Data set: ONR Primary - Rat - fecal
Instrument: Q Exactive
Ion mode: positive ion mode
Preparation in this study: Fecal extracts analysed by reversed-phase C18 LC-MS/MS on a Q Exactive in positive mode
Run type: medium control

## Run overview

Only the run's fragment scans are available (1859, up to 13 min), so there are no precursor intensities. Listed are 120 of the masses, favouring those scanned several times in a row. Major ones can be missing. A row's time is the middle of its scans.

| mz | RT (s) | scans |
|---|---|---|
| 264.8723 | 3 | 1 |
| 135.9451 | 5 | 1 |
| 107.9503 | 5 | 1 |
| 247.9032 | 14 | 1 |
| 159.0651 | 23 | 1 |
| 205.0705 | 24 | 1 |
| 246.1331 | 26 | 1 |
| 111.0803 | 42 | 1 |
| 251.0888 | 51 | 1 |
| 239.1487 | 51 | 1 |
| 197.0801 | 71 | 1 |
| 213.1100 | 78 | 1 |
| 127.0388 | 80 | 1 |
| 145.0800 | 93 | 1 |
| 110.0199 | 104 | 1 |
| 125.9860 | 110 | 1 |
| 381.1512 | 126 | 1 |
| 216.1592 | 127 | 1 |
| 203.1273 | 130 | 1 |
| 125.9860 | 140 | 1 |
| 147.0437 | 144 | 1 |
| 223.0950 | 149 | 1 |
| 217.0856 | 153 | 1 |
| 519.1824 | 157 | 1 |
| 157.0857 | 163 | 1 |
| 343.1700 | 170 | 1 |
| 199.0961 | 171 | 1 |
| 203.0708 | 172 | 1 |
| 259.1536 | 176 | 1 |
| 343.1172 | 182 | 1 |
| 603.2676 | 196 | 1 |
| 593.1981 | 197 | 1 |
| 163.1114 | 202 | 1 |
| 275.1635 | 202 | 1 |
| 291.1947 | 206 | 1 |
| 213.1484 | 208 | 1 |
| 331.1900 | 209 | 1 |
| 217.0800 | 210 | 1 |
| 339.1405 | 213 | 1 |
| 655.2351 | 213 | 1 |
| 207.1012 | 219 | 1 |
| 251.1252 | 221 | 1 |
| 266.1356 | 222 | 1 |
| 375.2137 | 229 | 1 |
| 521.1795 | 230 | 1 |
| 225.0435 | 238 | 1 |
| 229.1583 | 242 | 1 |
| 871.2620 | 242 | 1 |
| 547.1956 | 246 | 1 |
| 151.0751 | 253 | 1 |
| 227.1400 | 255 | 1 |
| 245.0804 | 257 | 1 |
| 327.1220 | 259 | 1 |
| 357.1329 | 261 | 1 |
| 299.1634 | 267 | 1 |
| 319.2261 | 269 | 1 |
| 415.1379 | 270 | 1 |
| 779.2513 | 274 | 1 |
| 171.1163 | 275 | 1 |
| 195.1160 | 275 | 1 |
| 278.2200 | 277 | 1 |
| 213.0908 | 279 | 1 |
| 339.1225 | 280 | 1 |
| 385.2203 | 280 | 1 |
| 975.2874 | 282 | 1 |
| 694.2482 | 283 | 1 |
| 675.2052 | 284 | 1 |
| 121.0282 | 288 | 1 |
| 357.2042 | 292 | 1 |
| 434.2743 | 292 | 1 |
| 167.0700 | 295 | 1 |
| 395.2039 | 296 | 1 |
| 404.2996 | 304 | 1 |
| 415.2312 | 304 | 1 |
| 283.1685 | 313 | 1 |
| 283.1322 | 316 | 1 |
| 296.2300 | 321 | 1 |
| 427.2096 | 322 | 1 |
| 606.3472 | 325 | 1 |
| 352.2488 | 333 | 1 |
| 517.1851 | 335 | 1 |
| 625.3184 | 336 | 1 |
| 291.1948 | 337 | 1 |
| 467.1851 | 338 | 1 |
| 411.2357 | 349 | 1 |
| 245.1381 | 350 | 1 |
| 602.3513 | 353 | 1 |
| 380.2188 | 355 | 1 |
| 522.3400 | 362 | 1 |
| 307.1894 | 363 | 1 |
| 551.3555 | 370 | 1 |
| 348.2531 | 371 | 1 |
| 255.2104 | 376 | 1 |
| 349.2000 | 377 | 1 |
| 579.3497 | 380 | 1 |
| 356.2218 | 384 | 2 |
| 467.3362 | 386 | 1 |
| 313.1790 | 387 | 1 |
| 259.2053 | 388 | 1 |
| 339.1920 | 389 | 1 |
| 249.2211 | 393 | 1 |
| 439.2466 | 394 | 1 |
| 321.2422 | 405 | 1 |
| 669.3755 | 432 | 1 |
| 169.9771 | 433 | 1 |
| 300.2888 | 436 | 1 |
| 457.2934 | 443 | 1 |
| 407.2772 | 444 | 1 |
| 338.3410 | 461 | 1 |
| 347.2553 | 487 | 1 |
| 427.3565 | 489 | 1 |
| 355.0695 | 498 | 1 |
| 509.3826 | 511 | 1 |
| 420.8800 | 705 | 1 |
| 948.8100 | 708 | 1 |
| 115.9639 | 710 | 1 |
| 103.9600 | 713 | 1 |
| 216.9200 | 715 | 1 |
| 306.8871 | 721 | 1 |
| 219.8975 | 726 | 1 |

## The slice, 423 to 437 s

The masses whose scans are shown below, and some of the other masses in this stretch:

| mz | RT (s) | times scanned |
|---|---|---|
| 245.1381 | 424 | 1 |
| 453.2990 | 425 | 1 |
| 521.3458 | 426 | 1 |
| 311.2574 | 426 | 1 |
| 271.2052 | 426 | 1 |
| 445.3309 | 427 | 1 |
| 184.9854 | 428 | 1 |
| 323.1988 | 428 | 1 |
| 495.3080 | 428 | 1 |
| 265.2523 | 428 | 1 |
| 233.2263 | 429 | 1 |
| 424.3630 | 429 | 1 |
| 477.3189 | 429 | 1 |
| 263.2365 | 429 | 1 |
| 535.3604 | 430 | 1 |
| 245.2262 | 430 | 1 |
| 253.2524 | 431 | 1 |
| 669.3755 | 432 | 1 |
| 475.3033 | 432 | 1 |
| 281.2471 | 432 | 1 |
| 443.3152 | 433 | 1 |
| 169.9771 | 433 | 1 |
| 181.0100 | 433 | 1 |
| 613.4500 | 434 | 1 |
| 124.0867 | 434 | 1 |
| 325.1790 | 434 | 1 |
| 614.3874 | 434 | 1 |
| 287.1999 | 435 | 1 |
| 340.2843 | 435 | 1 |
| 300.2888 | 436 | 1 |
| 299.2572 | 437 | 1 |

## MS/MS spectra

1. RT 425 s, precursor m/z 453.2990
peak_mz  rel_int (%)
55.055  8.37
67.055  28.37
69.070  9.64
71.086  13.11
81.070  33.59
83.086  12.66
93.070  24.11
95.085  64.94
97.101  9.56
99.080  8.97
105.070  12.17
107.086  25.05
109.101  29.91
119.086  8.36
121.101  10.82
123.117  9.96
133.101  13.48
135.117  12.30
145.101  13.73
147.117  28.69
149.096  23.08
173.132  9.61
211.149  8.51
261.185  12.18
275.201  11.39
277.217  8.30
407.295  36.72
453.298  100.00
Ion formula C29H41O4+; adduct and structure open. (p = 0.98).
Peak assignments:
  55.055 = C4H7+
  67.055 = C5H7+
  69.070 = C5H9+
  71.086 = C5H11+
  81.070 = C6H9+
  83.086 = C6H11+
  93.070 = C7H9+
  95.085 = C7H11+
  97.101 = C7H13+
  99.080 = C6H11O+
  105.070 = C8H9+
  107.086 = C8H11+
  109.101 = C8H13+
  119.086 = C9H11+
  121.101 = C9H13+
  123.117 = C9H15+
  133.101 = C10H13+
  135.117 = C10H15+
  145.101 = C11H13+
  147.117 = C11H15+
  149.096 = C10H13O+
  173.132 = C13H17+
  261.185 = C17H25O2+
  275.201 = C18H27O2+
  277.217 = C18H29O2+
  407.295 = C28H39O2+
  453.298 = C29H41O4+ precursor

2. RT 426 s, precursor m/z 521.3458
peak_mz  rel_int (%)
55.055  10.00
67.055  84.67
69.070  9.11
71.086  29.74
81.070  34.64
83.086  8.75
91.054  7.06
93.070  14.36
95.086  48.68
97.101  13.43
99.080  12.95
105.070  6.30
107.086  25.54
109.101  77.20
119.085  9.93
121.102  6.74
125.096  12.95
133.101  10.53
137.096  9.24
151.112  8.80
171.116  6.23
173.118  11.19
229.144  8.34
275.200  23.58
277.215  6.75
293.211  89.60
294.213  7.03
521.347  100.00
Candidate ion formulas, none certain: C30H49O7+, score 0.87. If right, neutral C30H48O7, [M+H]+. If C30H49O7+: fragments: 293.211 C18H29O3+, 275.200 C18H27O2+, 229.144 C12H21O4+, 173.118 C9H17O3+, 171.116 C13H15+, 151.112 C10H15O+, 137.096 C9H13O+, 133.101 C10H13+, 125.096 C8H13O+, 121.102 C9H13+, 119.085 C9H11+, 109.101 C8H13+, 107.086 C8H11+, 105.070 C8H9+, 99.080 C6H11O+, 97.101 C7H13+, 95.086 C7H11+, 93.070 C7H9+, 91.054 C7H7+, 83.086 C6H11+, 81.070 C6H9+, 71.086 C5H11+, 69.070 C5H9+, 67.055 C5H7+, 55.055 C4H7+.

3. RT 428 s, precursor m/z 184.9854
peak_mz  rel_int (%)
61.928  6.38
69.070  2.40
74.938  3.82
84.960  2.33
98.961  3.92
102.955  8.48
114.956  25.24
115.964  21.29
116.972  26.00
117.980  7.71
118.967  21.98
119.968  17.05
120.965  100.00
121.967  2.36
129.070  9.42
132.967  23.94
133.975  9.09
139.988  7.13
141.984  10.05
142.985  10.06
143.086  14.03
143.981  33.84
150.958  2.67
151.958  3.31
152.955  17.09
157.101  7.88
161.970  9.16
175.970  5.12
Likely inorganic or metal-containing ion. (p = 0.80)

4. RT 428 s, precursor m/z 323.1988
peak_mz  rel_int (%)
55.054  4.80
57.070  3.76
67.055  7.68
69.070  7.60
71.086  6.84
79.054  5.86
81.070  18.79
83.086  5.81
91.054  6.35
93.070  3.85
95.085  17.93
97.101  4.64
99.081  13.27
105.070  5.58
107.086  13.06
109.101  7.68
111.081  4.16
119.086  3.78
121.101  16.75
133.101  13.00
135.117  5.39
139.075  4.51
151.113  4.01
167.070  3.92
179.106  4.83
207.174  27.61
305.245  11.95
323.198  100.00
Best ion formula, uncertain: C20H28NaO2+. This ion alone may not settle the call. (p = 0.65).
Peak assignments:
  55.054 = C4H7+
  57.070 = C4H9+
  67.055 = C5H7+
  69.070 = C5H9+
  71.086 = C5H11+
  79.054 = C6H7+
  81.070 = C6H9+
  83.086 = C6H11+
  91.054 = C7H7+
  93.070 = C7H9+
  95.085 = C7H11+
  97.101 = C7H13+
  99.081 = C6H11O+
  105.070 = C8H9+
  107.086 = C8H11+
  109.101 = C8H13+
  111.081 = C7H11O+
  119.086 = C9H11+
  121.101 = C9H13+
  133.101 = C10H13+
  135.117 = C10H15+
  139.075 = C8H11O2+
  151.113 = C10H15O+
  207.174 = C14H23O+
  323.198 = C20H28NaO2+ precursor

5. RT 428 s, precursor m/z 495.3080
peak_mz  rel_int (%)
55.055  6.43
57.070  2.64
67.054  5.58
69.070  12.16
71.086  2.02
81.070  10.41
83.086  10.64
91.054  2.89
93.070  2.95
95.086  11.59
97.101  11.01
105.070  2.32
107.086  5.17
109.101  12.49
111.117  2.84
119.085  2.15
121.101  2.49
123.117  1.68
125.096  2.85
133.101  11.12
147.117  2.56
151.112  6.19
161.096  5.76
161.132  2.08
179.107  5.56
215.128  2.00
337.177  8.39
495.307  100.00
Ion C24H48O8P+, likely [M+H]+ of C24H47O8P; structure open. This scan alone may not settle the call. (p = 0.72).
Peak assignments:
  55.055 = C4H7+
  57.070 = C4H9+
  67.054 = C5H7+
  69.070 = C5H9+
  71.086 = C5H11+
  81.070 = C6H9+
  83.086 = C6H11+
  91.054 = C7H7+
  93.070 = C7H9+
  95.086 = C7H11+
  97.101 = C7H13+
  105.070 = C8H9+
  107.086 = C8H11+
  109.101 = C8H13+
  111.117 = C8H15+
  119.085 = C9H11+
  121.101 = C9H13+
  123.117 = C9H15+
  125.096 = C8H13O+
  133.101 = C10H13+
  147.117 = C11H15+
  151.112 = C10H15O+
  161.096 = C11H13O+
  161.132 = C12H17+
  179.107 = C11H15O2+
  215.128 = C11H19O4+
  337.177 = C15H30O6P+
  495.307 = C24H48O8P+ precursor

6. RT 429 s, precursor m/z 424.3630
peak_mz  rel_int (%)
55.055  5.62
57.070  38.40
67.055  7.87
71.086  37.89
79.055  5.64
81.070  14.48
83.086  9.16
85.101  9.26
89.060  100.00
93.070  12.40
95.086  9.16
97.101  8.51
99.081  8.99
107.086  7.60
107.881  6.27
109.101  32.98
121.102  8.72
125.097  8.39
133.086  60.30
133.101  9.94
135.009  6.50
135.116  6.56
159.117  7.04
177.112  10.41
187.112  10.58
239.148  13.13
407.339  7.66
Tentatively Laureth-5, CCCCCCCCCCCCOCCOCCOCCOCCOCCO or a related isomer (C22H46O6, [M+NH4]+). (p = 0.65). Class: Organooxygen compounds.
Peak assignments:
  55.055 = C4H7+
  57.070 = C4H9+
  67.055 = C5H7+
  71.086 = C5H11+
  79.055 = C6H7+
  81.070 = C6H9+
  83.086 = C6H11+
  85.101 = C6H13+
  93.070 = C7H9+
  95.086 = C7H11+
  97.101 = C7H13+
  99.081 = C6H11O+
  107.086 = C8H11+
  109.101 = C8H13+
  121.102 = C9H13+
  125.097 = C8H13O+
  133.101 = C10H13+
  135.116 = C10H15+
  159.117 = C12H15+

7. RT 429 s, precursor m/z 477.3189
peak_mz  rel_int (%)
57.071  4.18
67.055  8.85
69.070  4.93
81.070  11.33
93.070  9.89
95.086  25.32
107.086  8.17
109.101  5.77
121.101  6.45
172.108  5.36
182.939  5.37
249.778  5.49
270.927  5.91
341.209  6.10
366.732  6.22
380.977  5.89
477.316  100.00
By mass alone: 121.101 C9H13+, 109.101 C8H13+, 107.086 C8H11+, 95.086 C7H11+, 93.070 C7H9+, 81.070 C6H9+, 69.070 C5H9+, 67.055 C5H7+. Candidate ion formulas, none certain: C28H45O6+, score 0.16. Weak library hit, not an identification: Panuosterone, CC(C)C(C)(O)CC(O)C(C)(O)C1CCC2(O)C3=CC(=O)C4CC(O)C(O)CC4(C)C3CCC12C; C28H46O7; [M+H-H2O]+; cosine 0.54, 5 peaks.

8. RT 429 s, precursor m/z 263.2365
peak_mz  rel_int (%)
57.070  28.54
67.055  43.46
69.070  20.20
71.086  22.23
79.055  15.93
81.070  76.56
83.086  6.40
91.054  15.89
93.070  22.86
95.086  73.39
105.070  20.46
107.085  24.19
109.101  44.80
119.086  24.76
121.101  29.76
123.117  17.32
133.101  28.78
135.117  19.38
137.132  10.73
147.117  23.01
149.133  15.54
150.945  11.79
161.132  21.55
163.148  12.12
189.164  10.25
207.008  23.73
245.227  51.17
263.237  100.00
Ion formula C18H31O+; adduct and structure open. (p = 1.00). Class: Fatty Acyls.
Peak assignments:
  57.070 = C4H9+
  67.055 = C5H7+
  69.070 = C5H9+
  71.086 = C5H11+
  79.055 = C6H7+
  81.070 = C6H9+
  83.086 = C6H11+
  91.054 = C7H7+
  93.070 = C7H9+
  95.086 = C7H11+
  105.070 = C8H9+
  107.085 = C8H11+
  109.101 = C8H13+
  119.086 = C9H11+
  121.101 = C9H13+
  123.117 = C9H15+
  133.101 = C10H13+
  135.117 = C10H15+
  137.132 = C10H17+
  147.117 = C11H15+
  149.133 = C11H17+
  161.132 = C12H17+
  163.148 = C12H19+
  189.164 = C14H21+
  245.227 = C18H29+
  263.237 = C18H31O+ precursor

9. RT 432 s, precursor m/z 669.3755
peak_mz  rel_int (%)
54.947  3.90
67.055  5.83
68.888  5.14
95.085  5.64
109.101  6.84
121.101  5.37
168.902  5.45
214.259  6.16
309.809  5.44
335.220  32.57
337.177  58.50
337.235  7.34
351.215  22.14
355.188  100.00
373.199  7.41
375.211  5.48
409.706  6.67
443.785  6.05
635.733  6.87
By mass alone: 121.101 C9H13+, 109.101 C8H13+, 95.085 C7H11+, 67.055 C5H7+.

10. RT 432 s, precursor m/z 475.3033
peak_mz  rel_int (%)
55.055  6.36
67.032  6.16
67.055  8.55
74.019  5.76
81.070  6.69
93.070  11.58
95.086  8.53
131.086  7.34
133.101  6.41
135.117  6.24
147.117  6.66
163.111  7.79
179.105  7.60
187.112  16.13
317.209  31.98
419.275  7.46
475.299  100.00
By mass alone: 135.117 C10H15+, 133.101 C10H13+, 95.086 C7H11+, 93.070 C7H9+, 81.070 C6H9+, 67.055 C5H7+, 55.055 C4H7+.

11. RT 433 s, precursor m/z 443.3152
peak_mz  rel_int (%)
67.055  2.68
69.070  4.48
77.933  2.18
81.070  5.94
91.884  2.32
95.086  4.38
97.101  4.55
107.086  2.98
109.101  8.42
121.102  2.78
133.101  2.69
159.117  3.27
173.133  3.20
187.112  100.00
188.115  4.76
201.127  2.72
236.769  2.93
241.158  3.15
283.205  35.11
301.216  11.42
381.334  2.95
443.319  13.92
Best ion formula, uncertain: C28H43O4+. (p = 0.61).
Peak assignments:
  69.070 = C5H9+
  81.070 = C6H9+
  95.086 = C7H11+
  97.101 = C7H13+
  109.101 = C8H13+
  187.112 = C13H15O+
  283.205 = C20H27O+
  301.216 = C20H29O2+
  443.319 = C28H43O4+ precursor

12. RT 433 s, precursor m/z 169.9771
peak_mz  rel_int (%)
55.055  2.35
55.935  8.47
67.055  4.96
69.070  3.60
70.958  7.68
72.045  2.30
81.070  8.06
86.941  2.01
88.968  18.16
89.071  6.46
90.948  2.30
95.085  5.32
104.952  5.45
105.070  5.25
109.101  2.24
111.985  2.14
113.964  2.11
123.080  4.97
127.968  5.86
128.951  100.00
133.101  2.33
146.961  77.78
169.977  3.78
Likely inorganic or metal-containing ion. (p = 0.80)

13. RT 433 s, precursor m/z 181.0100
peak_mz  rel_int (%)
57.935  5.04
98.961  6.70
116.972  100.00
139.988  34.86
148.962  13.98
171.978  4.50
Likely inorganic or metal-containing ion. (p = 0.80)

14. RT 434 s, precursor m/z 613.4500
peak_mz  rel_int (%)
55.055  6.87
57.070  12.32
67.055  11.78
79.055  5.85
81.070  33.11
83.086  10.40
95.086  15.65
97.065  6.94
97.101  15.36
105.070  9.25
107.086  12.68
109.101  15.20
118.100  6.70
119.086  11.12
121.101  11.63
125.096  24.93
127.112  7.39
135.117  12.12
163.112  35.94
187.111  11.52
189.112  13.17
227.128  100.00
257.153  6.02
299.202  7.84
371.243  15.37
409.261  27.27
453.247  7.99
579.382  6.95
By mass alone: 135.117 C10H15+, 127.112 C8H15O+, 125.096 C8H13O+, 121.101 C9H13+, 119.086 C9H11+, 109.101 C8H13+, 107.086 C8H11+, 105.070 C8H9+, 97.101 C7H13+, 97.065 C6H9O+, 95.086 C7H11+, 83.086 C6H11+, 81.070 C6H9+, 79.055 C6H7+, 67.055 C5H7+.

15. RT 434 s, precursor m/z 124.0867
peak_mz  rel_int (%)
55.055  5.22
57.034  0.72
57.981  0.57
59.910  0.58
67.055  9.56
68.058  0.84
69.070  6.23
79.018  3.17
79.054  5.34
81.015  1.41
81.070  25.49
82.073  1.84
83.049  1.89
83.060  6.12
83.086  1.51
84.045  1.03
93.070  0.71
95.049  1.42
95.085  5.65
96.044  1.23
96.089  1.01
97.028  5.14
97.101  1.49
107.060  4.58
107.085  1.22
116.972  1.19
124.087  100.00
Ion C6H10N3+, likely [M+H]+ of C6H9N3; structure open.

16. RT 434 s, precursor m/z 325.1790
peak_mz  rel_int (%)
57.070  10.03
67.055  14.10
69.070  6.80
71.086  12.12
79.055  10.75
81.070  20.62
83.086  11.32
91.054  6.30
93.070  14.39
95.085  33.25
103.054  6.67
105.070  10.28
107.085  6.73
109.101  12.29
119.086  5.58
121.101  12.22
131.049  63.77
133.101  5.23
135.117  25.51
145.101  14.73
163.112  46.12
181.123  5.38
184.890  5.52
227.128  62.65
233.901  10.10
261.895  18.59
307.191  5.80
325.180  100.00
Ion formula C21H25O3+; adduct and structure open. (p = 0.93).
Peak assignments:
  57.070 = C4H9+
  67.055 = C5H7+
  69.070 = C5H9+
  71.086 = C5H11+
  79.055 = C6H7+
  81.070 = C6H9+
  83.086 = C6H11+
  91.054 = C7H7+
  93.070 = C7H9+
  95.085 = C7H11+
  103.054 = C8H7+
  105.070 = C8H9+
  107.085 = C8H11+
  109.101 = C8H13+
  119.086 = C9H11+
  121.101 = C9H13+
  131.049 = C9H7O+
  133.101 = C10H13+
  135.117 = C10H15+
  145.101 = C11H13+
  163.112 = C11H15O+
  181.123 = C11H17O2+
  325.180 = C21H25O3+ precursor

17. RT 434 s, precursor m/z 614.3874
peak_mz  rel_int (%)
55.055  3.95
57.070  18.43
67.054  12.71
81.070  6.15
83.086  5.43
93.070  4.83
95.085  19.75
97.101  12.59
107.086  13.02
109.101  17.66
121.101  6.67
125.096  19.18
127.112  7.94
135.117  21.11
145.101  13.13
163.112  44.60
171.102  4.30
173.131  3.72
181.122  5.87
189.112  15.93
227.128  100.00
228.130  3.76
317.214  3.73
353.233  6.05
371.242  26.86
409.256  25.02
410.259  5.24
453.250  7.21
By mass alone: 163.112 C11H15O+, 145.101 C11H13+, 135.117 C10H15+, 127.112 C8H15O+, 125.096 C8H13O+, 121.101 C9H13+, 109.101 C8H13+, 107.086 C8H11+, 97.101 C7H13+, 95.085 C7H11+, 83.086 C6H11+, 81.070 C6H9+, 67.054 C5H7+, 57.070 C4H9+.

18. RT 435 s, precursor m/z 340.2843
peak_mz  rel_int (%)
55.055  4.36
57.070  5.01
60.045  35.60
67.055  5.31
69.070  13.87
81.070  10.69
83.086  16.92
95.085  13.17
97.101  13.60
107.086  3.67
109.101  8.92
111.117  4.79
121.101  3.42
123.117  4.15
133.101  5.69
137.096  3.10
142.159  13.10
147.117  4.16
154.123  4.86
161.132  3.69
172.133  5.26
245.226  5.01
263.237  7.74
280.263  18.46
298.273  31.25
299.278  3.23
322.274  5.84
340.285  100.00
Ion C20H38NO3+, likely [M+H]+ of C20H37NO3; structure open. (p = 0.80). Class: Fatty Acyls.
Peak assignments:
  55.055 = C4H7+
  57.070 = C4H9+
  60.045 = C2H6NO+
  67.055 = C5H7+
  69.070 = C5H9+
  81.070 = C6H9+
  83.086 = C6H11+
  95.085 = C7H11+
  97.101 = C7H13+
  107.086 = C8H11+
  109.101 = C8H13+
  111.117 = C8H15+
  121.101 = C9H13+
  123.117 = C9H15+
  133.101 = C10H13+
  137.096 = C9H13O+
  142.159 = C9H20N+
  147.117 = C11H15+
  154.123 = C9H16NO+
  161.132 = C12H17+
  172.133 = C9H18NO2+
  245.226 = C18H29+
  263.237 = C18H31O+
  280.263 = C18H34NO+
  298.273 = C18H36NO2+
  322.274 = C20H36NO2+
  340.285 = C20H38NO3+ precursor

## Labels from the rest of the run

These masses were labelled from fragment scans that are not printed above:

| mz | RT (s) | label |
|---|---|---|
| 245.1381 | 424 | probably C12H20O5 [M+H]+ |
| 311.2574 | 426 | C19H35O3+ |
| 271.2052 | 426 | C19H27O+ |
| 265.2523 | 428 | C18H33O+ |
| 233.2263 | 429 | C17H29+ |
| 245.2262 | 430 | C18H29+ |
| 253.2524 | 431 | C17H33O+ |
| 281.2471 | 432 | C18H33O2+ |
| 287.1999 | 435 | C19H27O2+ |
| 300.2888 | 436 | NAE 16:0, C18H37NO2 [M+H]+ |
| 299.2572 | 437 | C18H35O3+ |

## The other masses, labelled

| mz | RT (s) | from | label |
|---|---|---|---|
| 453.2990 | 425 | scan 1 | C29H41O4+ |
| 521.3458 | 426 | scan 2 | unknown |
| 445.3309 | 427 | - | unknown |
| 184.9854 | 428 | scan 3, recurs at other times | probably an inorganic or metal-containing ion (perhaps background, or a peak's tail) |
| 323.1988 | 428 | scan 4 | tentatively C20H28NaO2+ |
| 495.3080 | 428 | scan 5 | probably C24H47O8P [M+H]+ |
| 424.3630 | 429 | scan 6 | tentatively Laureth-5 or an isomer, C22H46O6 [M+NH4]+, usually a lab contaminant |
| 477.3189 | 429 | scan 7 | unknown |
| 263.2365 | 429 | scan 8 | C18H31O+ |
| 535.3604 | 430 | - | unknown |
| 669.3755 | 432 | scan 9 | unknown |
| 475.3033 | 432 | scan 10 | unknown |
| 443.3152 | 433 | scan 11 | tentatively C28H43O4+ |
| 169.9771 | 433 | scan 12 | probably an inorganic or metal-containing ion |
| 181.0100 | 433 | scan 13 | probably an inorganic or metal-containing ion |
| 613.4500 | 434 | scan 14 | unknown |
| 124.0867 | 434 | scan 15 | probably C6H9N3 [M+H]+ |
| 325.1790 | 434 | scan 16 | C21H25O3+ |
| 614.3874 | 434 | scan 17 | unknown |
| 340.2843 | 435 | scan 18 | probably C20H37NO3 [M+H]+ |